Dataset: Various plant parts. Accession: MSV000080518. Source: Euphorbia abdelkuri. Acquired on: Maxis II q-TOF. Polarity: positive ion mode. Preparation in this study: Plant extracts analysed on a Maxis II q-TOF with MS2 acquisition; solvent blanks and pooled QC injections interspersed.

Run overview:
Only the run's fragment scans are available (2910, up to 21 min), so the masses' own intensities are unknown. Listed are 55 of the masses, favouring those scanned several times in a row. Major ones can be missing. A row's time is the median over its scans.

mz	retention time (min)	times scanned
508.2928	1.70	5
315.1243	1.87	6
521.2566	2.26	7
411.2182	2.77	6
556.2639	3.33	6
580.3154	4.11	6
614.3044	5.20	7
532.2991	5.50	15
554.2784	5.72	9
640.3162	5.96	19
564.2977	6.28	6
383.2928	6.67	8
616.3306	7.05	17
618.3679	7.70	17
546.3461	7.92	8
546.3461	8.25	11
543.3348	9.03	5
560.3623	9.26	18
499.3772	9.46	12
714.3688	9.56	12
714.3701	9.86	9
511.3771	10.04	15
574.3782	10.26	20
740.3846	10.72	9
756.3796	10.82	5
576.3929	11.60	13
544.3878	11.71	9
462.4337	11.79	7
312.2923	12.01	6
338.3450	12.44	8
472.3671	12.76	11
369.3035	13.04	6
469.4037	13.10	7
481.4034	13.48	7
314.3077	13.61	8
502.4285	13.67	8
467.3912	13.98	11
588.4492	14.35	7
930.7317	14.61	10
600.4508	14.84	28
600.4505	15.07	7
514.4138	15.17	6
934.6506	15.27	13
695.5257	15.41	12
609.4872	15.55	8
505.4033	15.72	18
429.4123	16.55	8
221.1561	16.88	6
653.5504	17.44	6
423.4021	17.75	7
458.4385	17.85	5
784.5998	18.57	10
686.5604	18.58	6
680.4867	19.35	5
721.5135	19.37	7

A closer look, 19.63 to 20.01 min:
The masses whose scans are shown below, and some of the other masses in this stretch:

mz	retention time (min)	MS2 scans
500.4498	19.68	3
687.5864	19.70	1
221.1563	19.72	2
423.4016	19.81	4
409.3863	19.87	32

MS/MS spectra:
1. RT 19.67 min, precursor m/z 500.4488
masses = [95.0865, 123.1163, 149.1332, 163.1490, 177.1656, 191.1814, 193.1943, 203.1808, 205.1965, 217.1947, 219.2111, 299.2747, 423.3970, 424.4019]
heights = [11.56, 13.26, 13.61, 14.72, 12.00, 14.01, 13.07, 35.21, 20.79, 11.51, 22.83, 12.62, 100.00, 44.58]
Ion C33H58NO2+, likely [M+NH4]+ of C33H54O2; structure open. This scan alone may not settle the call. (p = 0.89).
Annotated peaks: 95.0865 = C7H11+ | 123.1163 = C9H15+ | 149.1332 = C11H17+ | 163.1490 = C12H19+ | 193.1943 = C14H25+ | 203.1808 = C15H23+ | 205.1965 = C15H25+ | 217.1947 = C16H25+ | 219.2111 = C16H27+ | 299.2747 = C22H35+ | 423.3970 = C31H51+ (loss of C2H7NO2)

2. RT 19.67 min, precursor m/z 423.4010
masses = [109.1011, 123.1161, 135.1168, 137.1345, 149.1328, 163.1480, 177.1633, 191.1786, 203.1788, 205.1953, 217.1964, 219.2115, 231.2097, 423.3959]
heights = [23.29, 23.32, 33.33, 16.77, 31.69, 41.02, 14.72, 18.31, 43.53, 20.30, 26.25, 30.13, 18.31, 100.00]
Tentative composition C31H51+. This scan alone may not settle the call. (p = 0.80).
Annotated peaks: 109.1011 = C8H13+ | 123.1161 = C9H15+ | 135.1168 = C10H15+ | 149.1328 = C11H17+ | 163.1480 = C12H19+ | 177.1633 = C13H21+ | 191.1786 = C14H23+ | 203.1788 = C15H23+ | 205.1953 = C15H25+ | 217.1964 = C16H25+ | 219.2115 = C16H27+ | 231.2097 = C17H27+ | 423.3959 = precursor

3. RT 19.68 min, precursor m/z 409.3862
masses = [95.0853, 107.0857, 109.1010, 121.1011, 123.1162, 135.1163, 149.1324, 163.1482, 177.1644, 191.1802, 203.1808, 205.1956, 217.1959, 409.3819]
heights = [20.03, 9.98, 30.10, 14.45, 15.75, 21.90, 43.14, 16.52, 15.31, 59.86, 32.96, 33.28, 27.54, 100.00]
Tentative composition C30H49+. May be an in-source fragment. (p = 0.84).
Annotated peaks: 95.0853 = C7H11+ | 107.0857 = C8H11+ | 109.1010 = C8H13+ | 121.1011 = C9H13+ | 123.1162 = C9H15+ | 135.1163 = C10H15+ | 149.1324 = C11H17+ | 163.1482 = C12H19+ | 177.1644 = C13H21+ | 191.1802 = C14H23+ | 203.1808 = C15H23+ | 205.1956 = C15H25+ | 217.1959 = C16H25+ | 409.3819 = precursor

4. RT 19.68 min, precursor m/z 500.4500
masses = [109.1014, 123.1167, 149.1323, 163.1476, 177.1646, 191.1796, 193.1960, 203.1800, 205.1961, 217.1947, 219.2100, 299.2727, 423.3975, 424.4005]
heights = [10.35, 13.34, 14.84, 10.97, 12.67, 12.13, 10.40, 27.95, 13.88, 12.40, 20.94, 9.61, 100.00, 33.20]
Ion C33H58NO2+, likely [M+NH4]+ of C33H54O2; structure open. (p = 0.96).
Annotated peaks: 109.1014 = C8H13+ | 123.1167 = C9H15+ | 149.1323 = C11H17+ | 163.1476 = C12H19+ | 177.1646 = C13H21+ | 191.1796 = C14H23+ | 193.1960 = C14H25+ | 203.1800 = C15H23+ | 205.1961 = C15H25+ | 217.1947 = C16H25+ | 219.2100 = C16H27+ | 299.2727 = C22H35+ | 423.3975 = C31H51+ (loss of C2H7NO2)

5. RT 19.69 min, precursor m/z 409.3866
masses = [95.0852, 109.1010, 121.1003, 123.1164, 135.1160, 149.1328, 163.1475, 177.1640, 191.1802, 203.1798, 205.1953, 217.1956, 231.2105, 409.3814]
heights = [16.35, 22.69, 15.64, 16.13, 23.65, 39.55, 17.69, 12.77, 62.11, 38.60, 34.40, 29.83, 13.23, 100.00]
Ion formula C30H49+; adduct and structure open. May be an in-source fragment. (p = 0.93).
Annotated peaks: 95.0852 = C7H11+ | 109.1010 = C8H13+ | 121.1003 = C9H13+ | 123.1164 = C9H15+ | 135.1160 = C10H15+ | 149.1328 = C11H17+ | 163.1475 = C12H19+ | 177.1640 = C13H21+ | 191.1802 = C14H23+ | 203.1798 = C15H23+ | 205.1953 = C15H25+ | 217.1956 = C16H25+ | 231.2105 = C17H27+ | 409.3814 = precursor

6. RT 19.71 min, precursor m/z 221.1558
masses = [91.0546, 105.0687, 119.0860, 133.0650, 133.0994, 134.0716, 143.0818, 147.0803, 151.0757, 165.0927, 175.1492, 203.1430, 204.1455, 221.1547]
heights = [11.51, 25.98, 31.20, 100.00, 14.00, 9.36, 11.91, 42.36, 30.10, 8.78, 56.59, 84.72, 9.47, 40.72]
Ion formula C14H21O2+; adduct and structure open. (p = 1.00).
Annotated peaks: 91.0546 = C7H7+ | 105.0687 = C8H9+ | 119.0860 = C9H11+ | 133.0650 = C9H9O+ (loss of C5H12O) | 133.0994 = C10H13+ (loss of C4H8O2) | 147.0803 = C10H11O+ (loss of C4H10O) | 151.0757 = C9H11O2+ (loss of C5H10) | 175.1492 = C13H19+ (loss of CH2O2) | 203.1430 = C14H19O+ (loss of H2O) | 221.1547 = precursor

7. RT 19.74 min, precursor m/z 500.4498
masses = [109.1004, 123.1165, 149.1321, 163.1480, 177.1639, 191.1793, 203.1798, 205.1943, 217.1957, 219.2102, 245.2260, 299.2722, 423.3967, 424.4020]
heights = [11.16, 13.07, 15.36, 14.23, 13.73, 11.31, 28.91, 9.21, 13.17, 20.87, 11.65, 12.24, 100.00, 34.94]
Ion C33H58NO2+, likely [M+NH4]+ of C33H54O2; structure open. (p = 0.96).
Annotated peaks: 109.1004 = C8H13+ | 123.1165 = C9H15+ | 149.1321 = C11H17+ | 163.1480 = C12H19+ | 177.1639 = C13H21+ | 191.1793 = C14H23+ | 203.1798 = C15H23+ | 205.1943 = C15H25+ | 217.1957 = C16H25+ | 219.2102 = C16H27+ | 245.2260 = C18H29+ | 299.2722 = C22H35+ | 423.3967 = C31H51+ (loss of C2H7NO2)

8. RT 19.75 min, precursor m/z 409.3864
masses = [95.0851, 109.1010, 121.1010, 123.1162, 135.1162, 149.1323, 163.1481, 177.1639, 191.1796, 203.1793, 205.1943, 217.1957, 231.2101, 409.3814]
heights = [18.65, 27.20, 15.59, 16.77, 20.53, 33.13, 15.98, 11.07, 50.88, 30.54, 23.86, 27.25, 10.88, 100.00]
Ion formula C30H49+; adduct and structure open. (p = 1.00).
Annotated peaks: 95.0851 = C7H11+ | 109.1010 = C8H13+ | 121.1010 = C9H13+ | 123.1162 = C9H15+ | 135.1162 = C10H15+ | 149.1323 = C11H17+ | 163.1481 = C12H19+ | 177.1639 = C13H21+ | 191.1796 = C14H23+ | 203.1793 = C15H23+ | 205.1943 = C15H25+ | 217.1957 = C16H25+ | 231.2101 = C17H27+ | 409.3814 = precursor

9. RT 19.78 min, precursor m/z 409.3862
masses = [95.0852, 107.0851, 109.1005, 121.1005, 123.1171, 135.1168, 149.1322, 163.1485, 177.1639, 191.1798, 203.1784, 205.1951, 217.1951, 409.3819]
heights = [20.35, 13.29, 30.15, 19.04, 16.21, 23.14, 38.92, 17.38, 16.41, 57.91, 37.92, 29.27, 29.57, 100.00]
Ion formula C30H49+; adduct and structure open. (p = 1.00).
Annotated peaks: 95.0852 = C7H11+ | 107.0851 = C8H11+ | 109.1005 = C8H13+ | 121.1005 = C9H13+ | 123.1171 = C9H15+ | 135.1168 = C10H15+ | 149.1322 = C11H17+ | 163.1485 = C12H19+ | 177.1639 = C13H21+ | 191.1798 = C14H23+ | 203.1784 = C15H23+ | 205.1951 = C15H25+ | 217.1951 = C16H25+ | 409.3819 = precursor

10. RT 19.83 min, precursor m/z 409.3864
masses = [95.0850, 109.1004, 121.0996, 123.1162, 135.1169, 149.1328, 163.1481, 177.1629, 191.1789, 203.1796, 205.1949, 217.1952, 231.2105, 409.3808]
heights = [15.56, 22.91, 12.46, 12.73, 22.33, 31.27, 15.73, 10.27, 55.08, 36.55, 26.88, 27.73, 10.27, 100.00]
Ion formula C30H49+; adduct and structure open. (p = 1.00).
Annotated peaks: 95.0850 = C7H11+ | 109.1004 = C8H13+ | 121.0996 = C9H13+ | 123.1162 = C9H15+ | 135.1169 = C10H15+ | 149.1328 = C11H17+ | 163.1481 = C12H19+ | 177.1629 = C13H21+ | 191.1789 = C14H23+ | 203.1796 = C15H23+ | 205.1949 = C15H25+ | 217.1952 = C16H25+ | 231.2105 = C17H27+ | 409.3808 = precursor

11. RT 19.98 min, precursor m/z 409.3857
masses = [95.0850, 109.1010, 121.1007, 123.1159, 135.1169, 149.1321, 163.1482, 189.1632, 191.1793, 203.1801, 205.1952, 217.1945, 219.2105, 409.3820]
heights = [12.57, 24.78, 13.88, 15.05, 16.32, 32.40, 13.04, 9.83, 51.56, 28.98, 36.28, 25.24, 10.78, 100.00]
Ion formula C30H49+; adduct and structure open. This scan alone may not settle the call. (p = 0.92).
Annotated peaks: 95.0850 = C7H11+ | 109.1010 = C8H13+ | 121.1007 = C9H13+ | 123.1159 = C9H15+ | 135.1169 = C10H15+ | 149.1321 = C11H17+ | 163.1482 = C12H19+ | 189.1632 = C14H21+ | 191.1793 = C14H23+ | 203.1801 = C15H23+ | 205.1952 = C15H25+ | 217.1945 = C16H25+ | 219.2105 = C16H27+ | 409.3820 = precursor

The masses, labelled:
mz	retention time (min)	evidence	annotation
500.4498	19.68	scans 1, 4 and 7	probably C33H54O2 [M+NH4]+
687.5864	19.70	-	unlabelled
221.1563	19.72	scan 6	C14H21O2+
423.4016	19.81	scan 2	tentatively C31H51+
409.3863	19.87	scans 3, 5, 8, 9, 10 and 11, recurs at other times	tentatively C30H49+ (perhaps background, or a peak's tail)